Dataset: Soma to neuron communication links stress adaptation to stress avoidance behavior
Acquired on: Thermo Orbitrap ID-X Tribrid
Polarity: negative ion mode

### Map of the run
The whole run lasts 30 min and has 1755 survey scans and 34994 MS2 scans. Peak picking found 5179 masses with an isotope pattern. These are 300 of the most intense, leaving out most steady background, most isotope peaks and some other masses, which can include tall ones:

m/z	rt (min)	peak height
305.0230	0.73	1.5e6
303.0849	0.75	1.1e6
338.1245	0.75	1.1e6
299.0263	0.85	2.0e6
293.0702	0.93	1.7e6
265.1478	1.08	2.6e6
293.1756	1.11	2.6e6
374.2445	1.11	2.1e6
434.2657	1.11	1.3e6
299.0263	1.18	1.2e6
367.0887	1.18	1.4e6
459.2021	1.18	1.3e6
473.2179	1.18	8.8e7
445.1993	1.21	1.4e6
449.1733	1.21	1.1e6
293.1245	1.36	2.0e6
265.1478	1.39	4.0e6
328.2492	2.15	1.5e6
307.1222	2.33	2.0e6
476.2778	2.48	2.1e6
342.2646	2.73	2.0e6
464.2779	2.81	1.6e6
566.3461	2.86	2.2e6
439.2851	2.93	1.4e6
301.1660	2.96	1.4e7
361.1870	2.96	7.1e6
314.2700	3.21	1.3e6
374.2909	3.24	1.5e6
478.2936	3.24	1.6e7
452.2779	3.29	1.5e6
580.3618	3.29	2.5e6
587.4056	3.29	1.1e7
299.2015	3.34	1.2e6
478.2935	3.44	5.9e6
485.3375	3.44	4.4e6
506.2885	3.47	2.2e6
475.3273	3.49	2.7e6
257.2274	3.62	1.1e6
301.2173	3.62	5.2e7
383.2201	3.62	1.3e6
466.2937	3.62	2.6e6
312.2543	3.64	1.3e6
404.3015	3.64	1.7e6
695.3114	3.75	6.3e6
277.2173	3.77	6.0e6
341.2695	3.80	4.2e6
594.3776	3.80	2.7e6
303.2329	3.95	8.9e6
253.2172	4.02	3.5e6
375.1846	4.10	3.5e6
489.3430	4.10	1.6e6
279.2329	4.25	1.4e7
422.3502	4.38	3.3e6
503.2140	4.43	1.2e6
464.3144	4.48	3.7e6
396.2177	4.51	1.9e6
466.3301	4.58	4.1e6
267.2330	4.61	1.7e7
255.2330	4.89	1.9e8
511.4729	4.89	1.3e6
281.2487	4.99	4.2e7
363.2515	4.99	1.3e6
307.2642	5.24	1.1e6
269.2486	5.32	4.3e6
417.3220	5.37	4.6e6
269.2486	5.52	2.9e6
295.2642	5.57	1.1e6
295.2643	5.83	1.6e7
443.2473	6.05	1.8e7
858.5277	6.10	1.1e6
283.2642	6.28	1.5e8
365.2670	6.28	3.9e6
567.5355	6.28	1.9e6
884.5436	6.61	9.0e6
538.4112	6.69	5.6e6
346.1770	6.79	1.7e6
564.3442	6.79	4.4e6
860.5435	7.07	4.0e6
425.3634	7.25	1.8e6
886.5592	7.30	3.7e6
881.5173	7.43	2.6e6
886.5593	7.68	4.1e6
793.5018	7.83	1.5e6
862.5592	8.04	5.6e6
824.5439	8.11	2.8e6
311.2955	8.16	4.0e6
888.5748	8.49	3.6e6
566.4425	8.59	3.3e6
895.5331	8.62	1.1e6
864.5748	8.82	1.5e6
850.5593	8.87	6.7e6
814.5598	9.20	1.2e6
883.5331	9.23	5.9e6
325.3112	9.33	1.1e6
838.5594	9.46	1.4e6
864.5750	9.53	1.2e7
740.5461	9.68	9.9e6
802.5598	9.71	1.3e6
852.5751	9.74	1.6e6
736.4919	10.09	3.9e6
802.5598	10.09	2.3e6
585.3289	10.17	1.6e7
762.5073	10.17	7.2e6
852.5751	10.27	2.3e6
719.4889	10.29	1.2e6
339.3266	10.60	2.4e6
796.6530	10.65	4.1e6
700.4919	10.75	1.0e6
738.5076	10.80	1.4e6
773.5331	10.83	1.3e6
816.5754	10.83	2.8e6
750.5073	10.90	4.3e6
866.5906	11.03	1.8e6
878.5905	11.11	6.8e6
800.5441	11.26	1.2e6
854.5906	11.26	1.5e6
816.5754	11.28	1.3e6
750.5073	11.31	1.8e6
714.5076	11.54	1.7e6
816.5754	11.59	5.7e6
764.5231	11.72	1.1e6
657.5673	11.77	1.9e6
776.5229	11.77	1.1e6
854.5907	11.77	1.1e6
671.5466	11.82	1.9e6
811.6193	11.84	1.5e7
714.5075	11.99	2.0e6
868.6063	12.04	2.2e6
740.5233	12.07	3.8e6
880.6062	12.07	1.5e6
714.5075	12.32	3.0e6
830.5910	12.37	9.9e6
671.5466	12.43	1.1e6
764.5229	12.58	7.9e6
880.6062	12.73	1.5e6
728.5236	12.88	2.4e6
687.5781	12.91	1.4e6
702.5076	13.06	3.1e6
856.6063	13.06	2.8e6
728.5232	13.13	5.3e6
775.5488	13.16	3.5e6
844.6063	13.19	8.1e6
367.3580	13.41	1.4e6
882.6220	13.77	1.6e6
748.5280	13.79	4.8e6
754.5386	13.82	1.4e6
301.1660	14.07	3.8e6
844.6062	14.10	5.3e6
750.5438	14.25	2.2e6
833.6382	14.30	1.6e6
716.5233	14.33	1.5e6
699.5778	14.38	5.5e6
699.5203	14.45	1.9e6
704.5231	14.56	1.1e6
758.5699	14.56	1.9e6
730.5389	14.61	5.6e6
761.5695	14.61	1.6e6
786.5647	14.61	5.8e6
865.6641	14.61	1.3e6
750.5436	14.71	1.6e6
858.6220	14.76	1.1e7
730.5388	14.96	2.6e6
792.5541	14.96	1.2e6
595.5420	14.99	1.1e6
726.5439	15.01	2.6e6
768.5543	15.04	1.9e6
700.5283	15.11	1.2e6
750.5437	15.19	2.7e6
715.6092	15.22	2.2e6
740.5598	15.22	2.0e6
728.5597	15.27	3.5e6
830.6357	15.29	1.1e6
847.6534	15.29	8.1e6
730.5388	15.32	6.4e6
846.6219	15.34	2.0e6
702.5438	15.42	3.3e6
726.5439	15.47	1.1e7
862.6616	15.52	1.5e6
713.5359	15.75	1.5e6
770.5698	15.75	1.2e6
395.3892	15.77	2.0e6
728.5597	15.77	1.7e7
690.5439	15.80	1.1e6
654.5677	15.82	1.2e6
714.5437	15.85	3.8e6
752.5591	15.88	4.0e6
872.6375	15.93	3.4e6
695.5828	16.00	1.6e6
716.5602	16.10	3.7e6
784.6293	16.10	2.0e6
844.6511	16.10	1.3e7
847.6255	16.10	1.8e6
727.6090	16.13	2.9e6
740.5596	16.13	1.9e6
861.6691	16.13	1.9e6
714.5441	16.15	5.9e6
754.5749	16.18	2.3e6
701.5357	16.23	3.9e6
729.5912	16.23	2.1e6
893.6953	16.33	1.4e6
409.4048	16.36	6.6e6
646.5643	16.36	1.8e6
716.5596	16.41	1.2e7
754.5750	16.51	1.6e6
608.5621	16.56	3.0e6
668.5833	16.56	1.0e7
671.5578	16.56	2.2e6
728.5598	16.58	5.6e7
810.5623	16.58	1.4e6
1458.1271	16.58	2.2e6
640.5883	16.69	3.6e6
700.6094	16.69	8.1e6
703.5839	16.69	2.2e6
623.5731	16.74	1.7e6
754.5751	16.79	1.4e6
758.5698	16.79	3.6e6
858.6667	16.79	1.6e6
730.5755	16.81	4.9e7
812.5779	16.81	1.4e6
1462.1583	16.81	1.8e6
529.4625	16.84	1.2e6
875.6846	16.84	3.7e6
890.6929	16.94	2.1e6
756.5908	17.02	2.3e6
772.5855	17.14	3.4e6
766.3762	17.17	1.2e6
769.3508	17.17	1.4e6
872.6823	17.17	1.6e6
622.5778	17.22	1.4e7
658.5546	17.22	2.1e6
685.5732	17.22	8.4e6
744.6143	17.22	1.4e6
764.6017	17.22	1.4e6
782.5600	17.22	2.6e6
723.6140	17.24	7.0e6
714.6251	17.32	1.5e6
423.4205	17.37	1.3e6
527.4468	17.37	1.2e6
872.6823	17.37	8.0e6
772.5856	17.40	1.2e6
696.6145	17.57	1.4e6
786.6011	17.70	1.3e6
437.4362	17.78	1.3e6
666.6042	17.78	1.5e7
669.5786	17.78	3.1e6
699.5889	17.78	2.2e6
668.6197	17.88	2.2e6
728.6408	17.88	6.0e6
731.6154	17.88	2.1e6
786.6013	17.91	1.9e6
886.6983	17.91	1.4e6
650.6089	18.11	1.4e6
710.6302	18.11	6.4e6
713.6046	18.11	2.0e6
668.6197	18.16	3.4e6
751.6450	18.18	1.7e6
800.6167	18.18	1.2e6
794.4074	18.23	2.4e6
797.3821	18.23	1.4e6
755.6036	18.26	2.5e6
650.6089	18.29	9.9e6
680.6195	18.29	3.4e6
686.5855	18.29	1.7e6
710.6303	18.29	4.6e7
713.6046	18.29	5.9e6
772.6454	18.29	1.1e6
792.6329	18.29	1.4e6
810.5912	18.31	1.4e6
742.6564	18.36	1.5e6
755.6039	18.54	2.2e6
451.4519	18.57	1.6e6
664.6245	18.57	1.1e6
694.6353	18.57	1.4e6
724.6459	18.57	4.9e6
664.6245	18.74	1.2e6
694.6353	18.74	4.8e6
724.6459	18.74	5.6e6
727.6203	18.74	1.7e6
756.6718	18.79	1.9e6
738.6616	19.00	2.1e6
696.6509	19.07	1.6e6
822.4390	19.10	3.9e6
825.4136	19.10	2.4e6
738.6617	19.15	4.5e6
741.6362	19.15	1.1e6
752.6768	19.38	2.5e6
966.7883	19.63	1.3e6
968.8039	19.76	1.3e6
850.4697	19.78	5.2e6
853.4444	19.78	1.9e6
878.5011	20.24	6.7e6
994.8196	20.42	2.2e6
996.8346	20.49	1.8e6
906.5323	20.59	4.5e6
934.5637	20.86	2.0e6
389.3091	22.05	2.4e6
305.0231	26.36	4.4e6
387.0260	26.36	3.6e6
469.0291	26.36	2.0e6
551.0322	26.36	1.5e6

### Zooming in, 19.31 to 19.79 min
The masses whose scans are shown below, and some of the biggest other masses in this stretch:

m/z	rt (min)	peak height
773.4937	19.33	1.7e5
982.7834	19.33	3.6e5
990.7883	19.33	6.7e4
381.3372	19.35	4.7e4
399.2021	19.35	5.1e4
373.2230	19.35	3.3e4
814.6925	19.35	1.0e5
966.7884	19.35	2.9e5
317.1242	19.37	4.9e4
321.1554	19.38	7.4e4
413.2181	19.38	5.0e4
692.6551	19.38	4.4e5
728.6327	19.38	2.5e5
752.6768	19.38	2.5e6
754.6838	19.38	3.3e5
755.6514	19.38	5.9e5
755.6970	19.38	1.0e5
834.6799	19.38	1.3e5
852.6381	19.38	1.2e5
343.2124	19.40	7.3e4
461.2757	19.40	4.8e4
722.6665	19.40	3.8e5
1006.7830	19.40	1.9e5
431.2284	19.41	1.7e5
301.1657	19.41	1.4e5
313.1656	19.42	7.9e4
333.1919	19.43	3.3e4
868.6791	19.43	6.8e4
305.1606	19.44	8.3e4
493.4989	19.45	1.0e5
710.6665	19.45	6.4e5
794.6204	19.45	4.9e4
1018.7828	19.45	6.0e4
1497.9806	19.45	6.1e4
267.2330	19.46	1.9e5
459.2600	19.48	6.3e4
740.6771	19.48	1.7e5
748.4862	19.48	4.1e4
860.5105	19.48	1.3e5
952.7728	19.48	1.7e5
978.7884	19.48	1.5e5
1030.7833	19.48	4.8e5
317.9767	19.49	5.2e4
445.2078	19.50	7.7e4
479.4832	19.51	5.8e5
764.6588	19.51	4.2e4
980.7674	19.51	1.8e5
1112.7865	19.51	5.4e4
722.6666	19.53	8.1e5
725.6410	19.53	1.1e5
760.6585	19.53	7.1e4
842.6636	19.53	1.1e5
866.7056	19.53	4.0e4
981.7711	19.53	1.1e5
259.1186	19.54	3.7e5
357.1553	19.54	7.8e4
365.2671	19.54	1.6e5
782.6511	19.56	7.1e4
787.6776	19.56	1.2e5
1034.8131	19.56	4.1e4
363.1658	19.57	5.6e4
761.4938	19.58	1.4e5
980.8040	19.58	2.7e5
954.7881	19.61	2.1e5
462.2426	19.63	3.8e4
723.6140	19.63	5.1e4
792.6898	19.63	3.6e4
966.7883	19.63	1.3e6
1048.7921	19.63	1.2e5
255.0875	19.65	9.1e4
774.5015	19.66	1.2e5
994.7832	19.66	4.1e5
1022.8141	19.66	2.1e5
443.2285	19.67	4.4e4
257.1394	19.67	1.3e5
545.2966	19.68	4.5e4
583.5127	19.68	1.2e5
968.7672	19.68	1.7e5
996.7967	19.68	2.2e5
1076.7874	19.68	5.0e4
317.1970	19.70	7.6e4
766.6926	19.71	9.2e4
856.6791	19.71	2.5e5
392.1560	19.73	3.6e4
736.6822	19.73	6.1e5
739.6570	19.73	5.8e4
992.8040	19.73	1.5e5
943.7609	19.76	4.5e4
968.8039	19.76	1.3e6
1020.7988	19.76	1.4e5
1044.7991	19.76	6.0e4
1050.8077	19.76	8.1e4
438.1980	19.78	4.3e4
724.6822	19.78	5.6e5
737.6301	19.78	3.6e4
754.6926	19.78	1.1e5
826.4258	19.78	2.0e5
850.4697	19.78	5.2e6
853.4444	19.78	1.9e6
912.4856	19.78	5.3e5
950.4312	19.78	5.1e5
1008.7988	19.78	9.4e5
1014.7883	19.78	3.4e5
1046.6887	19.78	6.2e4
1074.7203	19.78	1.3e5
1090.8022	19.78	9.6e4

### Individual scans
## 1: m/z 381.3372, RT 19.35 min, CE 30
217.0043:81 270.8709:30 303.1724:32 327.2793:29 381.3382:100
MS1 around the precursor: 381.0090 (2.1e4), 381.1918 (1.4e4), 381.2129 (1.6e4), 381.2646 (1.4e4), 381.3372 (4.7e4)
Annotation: Tentative composition C24H45O3-. Much of the strong signal is not assigned to this ion. The spectrum may be mixed.

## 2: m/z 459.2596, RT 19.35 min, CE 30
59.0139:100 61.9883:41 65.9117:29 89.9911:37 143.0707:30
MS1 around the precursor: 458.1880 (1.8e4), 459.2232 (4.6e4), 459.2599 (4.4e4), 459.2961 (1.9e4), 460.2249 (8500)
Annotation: Tentative composition C23H39O9-. Confidence 0.72. The spectrum may be mixed.
Peak assignments:
  143.0707 = C7H11O3-
  59.0139 = C2H3O2-

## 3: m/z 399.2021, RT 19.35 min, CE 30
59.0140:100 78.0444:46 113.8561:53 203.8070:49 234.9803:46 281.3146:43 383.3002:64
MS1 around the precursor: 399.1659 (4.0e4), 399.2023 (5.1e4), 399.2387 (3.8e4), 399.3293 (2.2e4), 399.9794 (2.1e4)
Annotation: Tentative composition C20H31O8-. This scan alone may not settle the call. Much of the strong signal is not assigned to this ion. The spectrum may be mixed.

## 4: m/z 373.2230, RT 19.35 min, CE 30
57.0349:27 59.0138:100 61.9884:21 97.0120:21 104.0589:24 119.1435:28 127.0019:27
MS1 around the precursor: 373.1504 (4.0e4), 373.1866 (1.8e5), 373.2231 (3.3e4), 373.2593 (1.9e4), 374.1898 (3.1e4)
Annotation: No formula scored well. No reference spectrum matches. The spectrum may be mixed.

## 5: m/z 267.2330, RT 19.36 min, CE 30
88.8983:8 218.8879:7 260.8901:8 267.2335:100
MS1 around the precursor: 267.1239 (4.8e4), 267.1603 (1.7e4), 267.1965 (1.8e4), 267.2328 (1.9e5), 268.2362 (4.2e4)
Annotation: Tentative composition C17H31O2-. May be an in-source fragment.

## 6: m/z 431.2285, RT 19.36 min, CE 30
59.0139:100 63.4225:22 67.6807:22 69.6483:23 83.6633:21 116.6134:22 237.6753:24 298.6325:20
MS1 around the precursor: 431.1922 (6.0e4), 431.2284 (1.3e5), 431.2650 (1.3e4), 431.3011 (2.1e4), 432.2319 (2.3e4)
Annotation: Ion formula C21H35O9-; adduct and structure open. This scan alone may not settle the call. Much of the strong signal is not assigned to this ion.

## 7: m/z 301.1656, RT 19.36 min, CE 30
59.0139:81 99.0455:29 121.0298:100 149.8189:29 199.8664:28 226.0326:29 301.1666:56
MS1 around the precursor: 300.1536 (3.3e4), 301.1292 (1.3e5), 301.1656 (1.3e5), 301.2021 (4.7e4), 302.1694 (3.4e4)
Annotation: Tentative composition C15H25O6-. Confidence 0.59. The spectrum may be mixed.
Peak assignments:
  301.1666 = C15H25O6- (precursor)
  121.0298 = C7H5O2-
  99.0455 = C5H7O2-
  59.0139 = C2H3O2-

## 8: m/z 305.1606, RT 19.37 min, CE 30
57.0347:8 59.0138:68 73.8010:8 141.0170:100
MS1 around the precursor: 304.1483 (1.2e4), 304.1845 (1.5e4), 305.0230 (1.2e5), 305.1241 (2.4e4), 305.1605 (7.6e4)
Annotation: Tentative composition C14H25O7-. This scan alone may not settle the call. Much of the strong signal is not assigned to this ion. The spectrum may be mixed.

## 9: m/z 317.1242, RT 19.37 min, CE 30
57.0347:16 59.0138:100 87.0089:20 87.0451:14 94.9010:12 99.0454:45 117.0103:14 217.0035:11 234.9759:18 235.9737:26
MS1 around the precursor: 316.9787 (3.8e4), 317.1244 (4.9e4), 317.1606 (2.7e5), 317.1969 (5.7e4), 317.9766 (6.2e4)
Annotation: Ion formula C14H21O8-; adduct and structure open. This scan alone may not settle the call. Confidence 0.90. The spectrum may be mixed.
Peak assignments:
  99.0454 = C5H7O2-
  87.0451 = C4H7O2-
  87.0089 = C3H3O3-
  59.0138 = C2H3O2-
  57.0347 = C3H5O-

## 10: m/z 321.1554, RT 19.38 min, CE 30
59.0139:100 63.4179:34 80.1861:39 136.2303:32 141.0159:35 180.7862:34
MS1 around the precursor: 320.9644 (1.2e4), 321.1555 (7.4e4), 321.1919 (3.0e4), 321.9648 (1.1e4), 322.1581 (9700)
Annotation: Tentative composition C14H25O8-. Much of the strong signal is not assigned to this ion.

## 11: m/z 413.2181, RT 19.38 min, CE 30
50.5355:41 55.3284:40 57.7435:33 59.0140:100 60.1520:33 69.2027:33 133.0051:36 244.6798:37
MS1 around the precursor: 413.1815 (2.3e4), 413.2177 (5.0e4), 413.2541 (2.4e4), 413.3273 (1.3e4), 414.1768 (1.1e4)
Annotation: Tentative composition C21H33O8-. This ion alone may not settle the call. Much of the strong signal is not assigned to this ion. The spectrum may be mixed.

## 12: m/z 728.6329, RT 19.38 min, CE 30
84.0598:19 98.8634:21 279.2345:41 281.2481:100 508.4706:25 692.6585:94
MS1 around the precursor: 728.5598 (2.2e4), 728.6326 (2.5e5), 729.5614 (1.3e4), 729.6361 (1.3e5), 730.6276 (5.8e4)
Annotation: Likely the lipid Cer 44:1;O3 (C44H87NO4, [M+Cl]-). This ion alone may not settle the call. Confidence 0.72.
Peak assignments:
  692.6585 = C44H86NO4- loss of HCl
  281.2481 = C18H33O2-

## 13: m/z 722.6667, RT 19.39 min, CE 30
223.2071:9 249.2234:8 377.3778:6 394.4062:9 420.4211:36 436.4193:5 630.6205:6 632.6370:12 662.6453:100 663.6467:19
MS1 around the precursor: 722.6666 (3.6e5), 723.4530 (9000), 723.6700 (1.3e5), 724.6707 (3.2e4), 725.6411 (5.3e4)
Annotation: Ion C45H88NO5-, likely [M+CH3COO]- of C43H85NO3; structure open. Confidence 0.98. Likely class: Sphingolipids.
Peak assignments:
  662.6453 = C43H84NO3- loss of C2H4O2
  632.6370 = C42H82NO2- loss of C3H6O3
  630.6205 = C42H80NO2- loss of C3H8O3
  420.4211 = C28H54NO-
  394.4062 = C26H52NO-
  249.2234 = C17H29O-
  223.2071 = C15H27O-

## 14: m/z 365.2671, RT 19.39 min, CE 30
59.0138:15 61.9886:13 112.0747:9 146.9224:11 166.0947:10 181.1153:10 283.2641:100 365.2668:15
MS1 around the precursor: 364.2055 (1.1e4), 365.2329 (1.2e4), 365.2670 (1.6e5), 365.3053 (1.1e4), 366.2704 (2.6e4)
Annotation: Tentative composition C20H38NaO4-. This ion alone may not settle the call. Confidence 0.85.
Peak assignments:
  365.2668 = C20H38NaO4- (precursor)
  283.2641 = C18H35O2- loss of C2H3NaO2
  59.0138 = C2H3O2-

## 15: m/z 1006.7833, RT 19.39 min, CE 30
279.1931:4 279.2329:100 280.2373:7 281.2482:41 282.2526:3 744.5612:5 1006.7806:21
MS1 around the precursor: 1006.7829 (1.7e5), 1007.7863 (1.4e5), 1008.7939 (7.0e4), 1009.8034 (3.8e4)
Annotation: Ion C59H109NO9P-, likely [M-H]- of C59H110NO9P; structure open. Confidence 0.98. Likely class: Glycerophospholipids.
Ranked candidates for C59H110NO9P [M-H]-:
  CCCCCC=CCC=CCCCCCCCC(=O)OCC(COP(=O)(O)OCCNC(=O)CCCCCCCCCCCCCCCCC)OC(=O)CCCCCCCC=CCCCCCCCC 29%
  something else 71%
Peak assignments:
  1006.7806 = C59H109NO9P- (precursor)
  281.2482 = C18H33O2-
  279.2329 = C18H31O2-

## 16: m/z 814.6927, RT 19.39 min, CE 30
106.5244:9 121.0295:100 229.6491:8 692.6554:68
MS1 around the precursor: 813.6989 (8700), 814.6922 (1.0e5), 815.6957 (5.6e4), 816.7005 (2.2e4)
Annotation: Tentative composition C51H92NO6-. This ion alone may not settle the call. Confidence 0.79.
Peak assignments:
  692.6554 = C44H86NO4-
  121.0295 = C7H5O2-

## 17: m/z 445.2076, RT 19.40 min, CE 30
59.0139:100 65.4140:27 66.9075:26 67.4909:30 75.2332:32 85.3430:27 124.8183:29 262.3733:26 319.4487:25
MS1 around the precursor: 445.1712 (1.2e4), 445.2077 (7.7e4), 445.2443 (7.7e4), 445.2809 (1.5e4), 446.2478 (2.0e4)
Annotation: Tentative composition C21H33O10-. This scan alone may not settle the call. Much of the strong signal is not assigned to this ion. The spectrum may be mixed.

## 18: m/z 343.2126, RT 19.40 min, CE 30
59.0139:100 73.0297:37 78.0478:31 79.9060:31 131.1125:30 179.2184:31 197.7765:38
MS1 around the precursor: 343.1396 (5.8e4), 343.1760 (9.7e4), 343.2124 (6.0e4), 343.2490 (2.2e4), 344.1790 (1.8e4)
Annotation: Tentative composition C18H31O6-. Confidence 0.61. The spectrum may be mixed.
Peak assignments:
  78.0478 = C6H6-•
  73.0297 = C3H5O2-
  59.0139 = C2H3O2-

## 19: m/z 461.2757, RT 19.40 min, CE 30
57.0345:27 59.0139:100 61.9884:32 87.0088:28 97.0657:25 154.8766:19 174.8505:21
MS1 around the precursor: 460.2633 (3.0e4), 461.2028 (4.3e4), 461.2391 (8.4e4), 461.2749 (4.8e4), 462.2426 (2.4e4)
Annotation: No formula scored well. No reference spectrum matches. The spectrum may be mixed.

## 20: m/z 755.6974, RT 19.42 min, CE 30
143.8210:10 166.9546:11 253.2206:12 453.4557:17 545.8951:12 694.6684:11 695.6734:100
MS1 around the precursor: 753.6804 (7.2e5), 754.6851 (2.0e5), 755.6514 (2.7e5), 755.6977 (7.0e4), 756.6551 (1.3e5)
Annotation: Tentative composition C46H92NO6-. What was isolated is the M+1 isotope of that ion. The spectrum may be mixed.

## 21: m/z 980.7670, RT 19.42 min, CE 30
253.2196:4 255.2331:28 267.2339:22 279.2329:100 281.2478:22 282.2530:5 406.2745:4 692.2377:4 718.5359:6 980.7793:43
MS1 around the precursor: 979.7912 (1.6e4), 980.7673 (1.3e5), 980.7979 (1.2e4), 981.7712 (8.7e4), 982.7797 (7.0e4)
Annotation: Ion C57H107NO9P-, likely [M-H]- of C57H108NO9P; structure open. Confidence 0.75.
Ranked candidates for C57H108NO9P [M-H]-:
  CCCCCC=CCC=CCCCCCCCC(=O)OC(COC(=O)CCCCCCCCCCCCCCCCC)COP(=O)(O)OCCNC(=O)CCCCCCCCCCCCCCC 5%
  CCCCCC=CCC=CCCCCCCCC(=O)OCC(COP(=O)(O)OCCNC(=O)CCCCCCCCCCCCCCCCC)OC(=O)CCCCCCCCCCCCCCC 4%
  CCCCCC=CCC=CCCCCCCCC(=O)OC(COC(=O)CCCCCCCCCCCCCCC)COP(=O)(O)OCCNC(=O)CCCCCCCCCCCCCCCCC 3%
  something else 88%
Peak assignments:
  980.7793 = C57H107NO9P- (precursor)
  281.2478 = C18H33O2-
  279.2329 = C18H31O2-
  267.2339 = C17H31O2-
  255.2331 = C16H31O2-

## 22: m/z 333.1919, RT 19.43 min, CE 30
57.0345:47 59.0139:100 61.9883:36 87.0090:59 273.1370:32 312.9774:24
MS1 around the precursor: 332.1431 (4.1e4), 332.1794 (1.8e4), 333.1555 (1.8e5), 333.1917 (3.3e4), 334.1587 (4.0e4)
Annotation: Tentative composition C16H29O7-. This scan alone may not settle the call. Confidence 0.89. The spectrum may be mixed.
Peak assignments:
  87.0090 = C3H3O3-
  59.0139 = C2H3O2-
  57.0345 = C3H5O-

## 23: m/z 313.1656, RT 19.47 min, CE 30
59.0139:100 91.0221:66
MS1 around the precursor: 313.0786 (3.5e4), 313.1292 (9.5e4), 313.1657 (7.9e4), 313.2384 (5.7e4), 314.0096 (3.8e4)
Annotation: Ion formula C16H25O6-; adduct and structure open. This ion alone may not settle the call. Confidence 0.95.
Peak assignments:
  59.0139 = C2H3O2-

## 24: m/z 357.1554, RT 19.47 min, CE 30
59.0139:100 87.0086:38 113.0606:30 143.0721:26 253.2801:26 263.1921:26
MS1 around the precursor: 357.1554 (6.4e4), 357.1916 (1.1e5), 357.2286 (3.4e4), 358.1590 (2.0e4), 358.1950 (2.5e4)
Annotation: Ion formula C17H25O8-; adduct and structure open. Confidence 0.95.
Peak assignments:
  143.0721 = C7H11O3-
  113.0606 = C6H9O2-
  87.0086 = C3H3O3-
  59.0139 = C2H3O2-

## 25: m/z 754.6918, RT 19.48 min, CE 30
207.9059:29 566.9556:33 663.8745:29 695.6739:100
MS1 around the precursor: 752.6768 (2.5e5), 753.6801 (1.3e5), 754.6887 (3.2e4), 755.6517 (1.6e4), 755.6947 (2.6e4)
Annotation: Ion formula C46H92NO6-; adduct and structure open. This scan alone may not settle the call.

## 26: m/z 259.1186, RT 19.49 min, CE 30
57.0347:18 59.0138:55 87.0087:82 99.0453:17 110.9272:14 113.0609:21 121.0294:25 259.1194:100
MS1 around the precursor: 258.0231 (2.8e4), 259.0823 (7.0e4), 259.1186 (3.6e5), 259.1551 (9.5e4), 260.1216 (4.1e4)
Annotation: Ion formula C12H19O6-; adduct and structure open. Confidence 1.00.
Peak assignments:
  259.1194 = C12H19O6- (precursor)
  121.0294 = C7H5O2-
  113.0609 = C6H9O2-
  99.0453 = C5H7O2-
  87.0087 = C3H3O3-
  59.0138 = C2H3O2-
  57.0347 = C3H5O-

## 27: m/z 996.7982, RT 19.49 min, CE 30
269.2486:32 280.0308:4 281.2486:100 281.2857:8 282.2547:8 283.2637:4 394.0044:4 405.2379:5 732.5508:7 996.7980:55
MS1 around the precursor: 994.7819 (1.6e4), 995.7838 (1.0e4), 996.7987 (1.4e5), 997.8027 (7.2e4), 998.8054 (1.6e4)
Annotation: Ion C58H111NO9P-, likely [M-H]- of C58H112NO9P; structure open. Confidence 0.77. Likely class: Glycerophospholipids.
Ranked candidates for C58H112NO9P [M-H]-:
  CCCCCCC=CCCCCCCCCCC(=O)OCC(COP(=O)(O)OCCNC(=O)CCCCCCCCCCCCCCCCC)OC(=O)CCCCCCCCCCCCCCCC 22%
  CCCCCCCCC=CCCCCCCCC(=O)OC(COC(=O)CCCCCCCCCCCCCCCC)COP(=O)(O)OCCNC(=O)CCCCCCCCCCCCCCCCC 17%
  something else 61%
Peak assignments:
  996.7980 = C58H111NO9P- (precursor)
  281.2857 = C19H37O-
  281.2486 = C18H33O2-
  269.2486 = C17H33O2-

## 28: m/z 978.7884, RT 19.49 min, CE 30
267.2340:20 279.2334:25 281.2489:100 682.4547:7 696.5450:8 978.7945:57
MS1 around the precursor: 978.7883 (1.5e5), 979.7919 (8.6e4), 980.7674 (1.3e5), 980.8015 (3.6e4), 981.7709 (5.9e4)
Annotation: Ion C58H109NO8P-, likely [M-H]- of C58H110NO8P; structure open. Confidence 0.97. Likely class: Glycerophospholipids.
Ranked candidates for C58H110NO8P [M-H]-:
  CCCCCCCCC=CCCCCCCCC(=O)NCCOP(=O)(O)OCC(COC=CCCCCCCCCCCCCC(C)C)OC(=O)CCCCC=CCCCCCCCCCCC 19%
  CCCCCCCCC=CCCCCCCC=COCC(COP(=O)(O)OCCNC(=O)CCCCCCCC=CCCCCCCCC)OC(=O)CCCCCCCCCCCCCCCC 4%
  something else 77%
Peak assignments:
  978.7945 = C58H109NO8P- (precursor)
  281.2489 = C18H33O2-
  279.2334 = C18H31O2-

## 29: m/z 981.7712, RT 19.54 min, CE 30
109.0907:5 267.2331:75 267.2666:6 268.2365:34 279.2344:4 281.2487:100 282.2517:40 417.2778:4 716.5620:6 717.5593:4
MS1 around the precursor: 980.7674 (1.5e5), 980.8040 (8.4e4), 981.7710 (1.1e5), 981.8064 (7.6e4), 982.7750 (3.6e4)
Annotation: Ion C57H107NO9P-, likely [M-H]- of C57H108NO9P; structure open. What was isolated is the M+1 isotope of that ion. Confidence 0.71.

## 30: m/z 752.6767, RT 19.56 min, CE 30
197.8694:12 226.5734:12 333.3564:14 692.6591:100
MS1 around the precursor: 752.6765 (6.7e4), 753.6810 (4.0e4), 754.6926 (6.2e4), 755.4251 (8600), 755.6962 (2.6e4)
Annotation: Ion formula C46H90NO6-; adduct and structure open.

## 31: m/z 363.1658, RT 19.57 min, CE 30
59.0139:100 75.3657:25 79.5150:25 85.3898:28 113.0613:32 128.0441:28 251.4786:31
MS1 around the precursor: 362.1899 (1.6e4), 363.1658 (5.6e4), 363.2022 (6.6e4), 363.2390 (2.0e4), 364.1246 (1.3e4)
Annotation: Tentative composition C16H27O9-. Much of the strong signal is not assigned to this ion. The spectrum may be mixed.

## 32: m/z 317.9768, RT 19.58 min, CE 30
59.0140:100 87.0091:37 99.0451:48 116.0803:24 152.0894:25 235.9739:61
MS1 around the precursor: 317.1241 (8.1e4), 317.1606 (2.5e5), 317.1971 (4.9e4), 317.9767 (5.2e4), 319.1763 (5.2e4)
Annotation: No formula scored well. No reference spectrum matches. The spectrum may be mixed.

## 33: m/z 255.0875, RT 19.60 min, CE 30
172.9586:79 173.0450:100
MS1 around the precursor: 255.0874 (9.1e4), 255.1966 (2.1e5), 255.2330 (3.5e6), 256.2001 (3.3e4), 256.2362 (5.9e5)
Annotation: Ion formula C12H15O6-; adduct and structure open. This scan alone may not settle the call. Confidence 0.95. The spectrum may be mixed.
Peak assignments:
  173.0450 = C7H9O5- loss of C5H6O

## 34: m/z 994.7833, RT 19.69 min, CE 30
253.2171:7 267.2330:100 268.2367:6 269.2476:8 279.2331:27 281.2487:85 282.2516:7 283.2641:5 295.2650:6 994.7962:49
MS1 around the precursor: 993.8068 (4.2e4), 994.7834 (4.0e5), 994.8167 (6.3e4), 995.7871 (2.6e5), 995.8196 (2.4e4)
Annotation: Tentative composition C58H109NO9P-. Confidence 0.64.
Ranked candidates for C58H110NO9P [M-H]-:
  CCCCCCCC=CCCCCCCCC(=O)OCC(COP(=O)(O)OCCNC(=O)CCCCCCCCCCCCCCCCC)OC(=O)CCCCCCCC=CCCCCCCCC (in silico) 11%
  CCCCCCCC=CCCCCCCCC(=O)OC(COC(=O)CCCCCCCC=CCCCCCCCC)COP(=O)(O)OCCNC(=O)CCCCCCCCCCCCCCCCC (in silico) 4%
  something else 85%
Peak assignments:
  994.7962 = C58H109NO9P- (precursor)
  295.2650 = C19H35O2-
  283.2641 = C18H35O2-
  281.2487 = C18H33O2-
  279.2331 = C18H31O2-
  267.2330 = C17H31O2-
  253.2171 = C16H29O2-

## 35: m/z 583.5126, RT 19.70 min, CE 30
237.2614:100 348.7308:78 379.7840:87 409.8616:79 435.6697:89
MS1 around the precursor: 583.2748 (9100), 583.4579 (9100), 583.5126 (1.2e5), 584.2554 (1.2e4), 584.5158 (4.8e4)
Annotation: Likely inorganic or metal-containing ion. Confidence 0.65.

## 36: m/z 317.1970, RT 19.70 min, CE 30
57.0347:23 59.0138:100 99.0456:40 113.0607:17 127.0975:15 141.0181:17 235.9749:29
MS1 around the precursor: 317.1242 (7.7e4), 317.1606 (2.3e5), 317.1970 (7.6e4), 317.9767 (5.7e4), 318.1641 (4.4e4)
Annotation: Tentative composition C16H29O6-. Confidence 0.61. The spectrum may be mixed.
Peak assignments:
  113.0607 = C6H9O2-
  99.0456 = C5H7O2-
  59.0138 = C2H3O2-
  57.0347 = C3H5O-

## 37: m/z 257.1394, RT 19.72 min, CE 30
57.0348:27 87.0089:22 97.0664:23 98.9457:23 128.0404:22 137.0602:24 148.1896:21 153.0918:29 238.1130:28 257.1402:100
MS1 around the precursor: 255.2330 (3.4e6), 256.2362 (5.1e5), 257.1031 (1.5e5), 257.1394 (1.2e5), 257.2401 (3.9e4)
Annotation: Ion formula C13H21O5-; adduct and structure open. This scan alone may not settle the call. Confidence 0.95. The spectrum may be mixed.
Peak assignments:
  257.1402 = C13H21O5- (precursor)
  153.0918 = C9H13O2-
  137.0602 = C8H9O2-
  97.0664 = C6H9O-
  87.0089 = C3H3O3-
  57.0348 = C3H5O-

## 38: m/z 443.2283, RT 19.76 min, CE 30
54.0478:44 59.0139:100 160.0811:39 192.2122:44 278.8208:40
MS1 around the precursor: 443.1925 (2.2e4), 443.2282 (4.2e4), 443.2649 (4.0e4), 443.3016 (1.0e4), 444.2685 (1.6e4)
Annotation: Tentative composition C22H35O9-. This ion alone may not settle the call. Confidence 0.90. The spectrum may be mixed.
Peak assignments:
  59.0139 = C2H3O2-

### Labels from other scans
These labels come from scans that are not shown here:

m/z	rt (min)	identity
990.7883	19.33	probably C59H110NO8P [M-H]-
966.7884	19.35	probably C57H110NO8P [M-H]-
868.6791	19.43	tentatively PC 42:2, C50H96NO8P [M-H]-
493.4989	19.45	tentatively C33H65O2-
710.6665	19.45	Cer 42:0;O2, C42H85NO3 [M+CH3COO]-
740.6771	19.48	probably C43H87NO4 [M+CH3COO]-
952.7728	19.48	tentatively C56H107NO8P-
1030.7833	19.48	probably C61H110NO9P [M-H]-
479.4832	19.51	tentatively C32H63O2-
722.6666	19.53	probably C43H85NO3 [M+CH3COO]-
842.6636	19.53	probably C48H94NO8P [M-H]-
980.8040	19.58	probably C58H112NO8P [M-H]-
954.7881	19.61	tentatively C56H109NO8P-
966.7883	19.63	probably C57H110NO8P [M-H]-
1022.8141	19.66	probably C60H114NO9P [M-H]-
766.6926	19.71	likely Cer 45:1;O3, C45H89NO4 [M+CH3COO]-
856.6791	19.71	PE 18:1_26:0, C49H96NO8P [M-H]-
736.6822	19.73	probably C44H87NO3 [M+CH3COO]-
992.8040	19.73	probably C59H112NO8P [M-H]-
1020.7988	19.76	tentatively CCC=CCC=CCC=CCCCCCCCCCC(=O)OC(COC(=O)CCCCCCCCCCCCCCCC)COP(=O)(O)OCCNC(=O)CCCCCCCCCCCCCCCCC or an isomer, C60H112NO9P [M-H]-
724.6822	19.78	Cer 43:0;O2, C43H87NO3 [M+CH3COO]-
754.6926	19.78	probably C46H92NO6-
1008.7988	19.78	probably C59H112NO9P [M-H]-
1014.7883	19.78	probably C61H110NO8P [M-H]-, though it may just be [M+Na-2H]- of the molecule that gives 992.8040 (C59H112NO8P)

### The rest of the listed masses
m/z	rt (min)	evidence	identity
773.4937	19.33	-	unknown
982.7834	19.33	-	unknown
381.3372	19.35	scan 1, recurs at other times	tentatively C24H45O3- (the spectrum may be mixed) (perhaps background, or a peak's tail)
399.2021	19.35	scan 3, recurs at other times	tentatively C20H31O8- (the spectrum may be mixed) (perhaps background, or a peak's tail)
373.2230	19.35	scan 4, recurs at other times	unknown (perhaps background, or a peak's tail)
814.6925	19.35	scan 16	tentatively C51H92NO6-
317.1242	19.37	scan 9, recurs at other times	probably C14H21O8- (the spectrum may be mixed) (perhaps background, or a peak's tail)
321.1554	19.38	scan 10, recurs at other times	tentatively C14H25O8- (the spectrum may be mixed) (perhaps background, or a peak's tail)
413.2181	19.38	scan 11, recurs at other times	tentatively C21H33O8- (the spectrum may be mixed) (perhaps background, or a peak's tail)
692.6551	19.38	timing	probably [M-H]- of the molecule that gives 728.6327 (likely Cer 44:1;O3)
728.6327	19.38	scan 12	likely Cer 44:1;O3, C44H87NO4 [M+Cl]-
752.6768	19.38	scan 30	probably C46H90NO6-
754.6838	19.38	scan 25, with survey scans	probably an isotope peak of 752.6768, and not the ion that its scan alone suggests
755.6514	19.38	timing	probably [M+NO3]- of the molecule that gives 728.6327 (likely Cer 44:1;O3)
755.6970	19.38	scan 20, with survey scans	probably an isotope peak of 752.6768
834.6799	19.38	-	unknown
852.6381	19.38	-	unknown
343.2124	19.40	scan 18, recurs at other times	tentatively C18H31O6- (the spectrum may be mixed) (perhaps background, or a peak's tail)
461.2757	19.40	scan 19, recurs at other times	unknown (perhaps background, or a peak's tail)
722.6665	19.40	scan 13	probably C43H85NO3 [M+CH3COO]-
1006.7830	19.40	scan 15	probably C59H110NO9P [M-H]-
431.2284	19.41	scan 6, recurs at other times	probably C21H35O9- (the spectrum may be mixed) (perhaps background, or a peak's tail)
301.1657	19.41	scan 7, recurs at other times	tentatively C15H25O6- (the spectrum may be mixed) (perhaps background, or a peak's tail)
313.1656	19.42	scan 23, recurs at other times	probably C16H25O6- (perhaps background, or a peak's tail)
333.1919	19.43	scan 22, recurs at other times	tentatively C16H29O7- (the spectrum may be mixed) (perhaps background, or a peak's tail)
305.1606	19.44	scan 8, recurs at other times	tentatively C14H25O7- (the spectrum may be mixed) (perhaps background, or a peak's tail)
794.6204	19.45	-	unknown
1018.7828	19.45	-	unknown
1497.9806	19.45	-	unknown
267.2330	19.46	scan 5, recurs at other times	tentatively C17H31O2- (perhaps background, or a peak's tail)
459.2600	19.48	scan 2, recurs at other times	tentatively C23H39O9- (the spectrum may be mixed) (perhaps background, or a peak's tail)
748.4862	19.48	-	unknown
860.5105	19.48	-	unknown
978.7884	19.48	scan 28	probably C58H110NO8P [M-H]-
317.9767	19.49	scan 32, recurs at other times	unknown (perhaps background, or a peak's tail)
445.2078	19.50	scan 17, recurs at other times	tentatively C21H33O10- (the spectrum may be mixed) (perhaps background, or a peak's tail)
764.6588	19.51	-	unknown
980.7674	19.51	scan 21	probably C57H108NO9P [M-H]-
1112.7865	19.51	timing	probably [M-H+CH3COONa]- of the molecule that gives 1030.7833 (C61H110NO9P)
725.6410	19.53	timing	probably [M+NO3]- of the molecule that gives 722.6666 (C43H85NO3)
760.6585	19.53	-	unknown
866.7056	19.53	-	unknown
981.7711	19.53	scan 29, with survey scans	probably an isotope peak of 980.7674
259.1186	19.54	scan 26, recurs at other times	C12H19O6- (perhaps background, or a peak's tail)
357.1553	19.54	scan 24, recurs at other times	C17H25O8- (perhaps background, or a peak's tail)
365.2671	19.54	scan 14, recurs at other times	tentatively C20H38NaO4- (perhaps background, or a peak's tail)
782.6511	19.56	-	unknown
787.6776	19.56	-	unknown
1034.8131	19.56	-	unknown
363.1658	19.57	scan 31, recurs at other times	tentatively C16H27O9- (the spectrum may be mixed) (perhaps background, or a peak's tail)
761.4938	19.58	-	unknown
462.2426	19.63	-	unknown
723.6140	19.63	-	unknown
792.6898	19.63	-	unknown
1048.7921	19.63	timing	probably [M-H+CH3COONa]- of the molecule that gives 966.7883 (C57H110NO8P)
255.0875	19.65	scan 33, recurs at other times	probably C12H15O6- (the spectrum may be mixed) (perhaps background, or a peak's tail)
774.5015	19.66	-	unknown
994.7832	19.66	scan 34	tentatively C58H109NO9P-
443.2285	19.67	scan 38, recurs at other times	tentatively C22H35O9- (the spectrum may be mixed) (perhaps background, or a peak's tail)
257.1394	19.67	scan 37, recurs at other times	probably C13H21O5- (the spectrum may be mixed) (perhaps background, or a peak's tail)
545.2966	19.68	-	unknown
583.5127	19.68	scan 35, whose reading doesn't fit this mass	unknown
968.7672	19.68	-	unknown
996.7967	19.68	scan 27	probably C58H112NO9P [M-H]-
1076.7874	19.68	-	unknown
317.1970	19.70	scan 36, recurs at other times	tentatively C16H29O6- (the spectrum may be mixed) (perhaps background, or a peak's tail)
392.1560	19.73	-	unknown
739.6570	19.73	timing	probably [M+NO3]- of the molecule that gives 736.6822 (C44H87NO3)
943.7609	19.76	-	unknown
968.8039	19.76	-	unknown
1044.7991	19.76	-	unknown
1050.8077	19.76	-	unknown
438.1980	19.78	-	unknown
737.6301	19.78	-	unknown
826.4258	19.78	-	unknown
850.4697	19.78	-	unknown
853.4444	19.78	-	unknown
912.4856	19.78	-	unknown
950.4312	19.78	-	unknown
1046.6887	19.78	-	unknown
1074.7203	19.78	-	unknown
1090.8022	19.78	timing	probably [M-H+CH3COONa]- of the molecule that gives 1008.7988 (C59H112NO9P)

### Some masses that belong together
- At 19.38 min, 3 masses probably come from one molecule, likely Cer 44:1;O3 (C44H87NO4): 728.6327 [M+Cl]-, 692.6551 [M-H]- and 755.6514 [M+NO3]-.
- At 19.48 min, 2 masses probably come from one molecule, C61H110NO9P: 1030.7833 [M-H]- and 1112.7865 [M-H+CH3COONa]-.
- At 19.53 min, 2 masses probably come from one molecule, C43H85NO3: 722.6666 [M+CH3COO]- and 725.6410 [M+NO3]-.
- At 19.63 min, 2 masses probably come from one molecule, C57H110NO8P: 966.7883 [M-H]- and 1048.7921 [M-H+CH3COONa]-.
- At 19.73 min, 2 masses probably come from one molecule, C44H87NO3: 736.6822 [M+CH3COO]- and 739.6570 [M+NO3]-.
- At 19.78 min, 2 masses probably come from one molecule, C59H112NO9P: 1008.7988 [M-H]- and 1090.8022 [M-H+CH3COONa]-.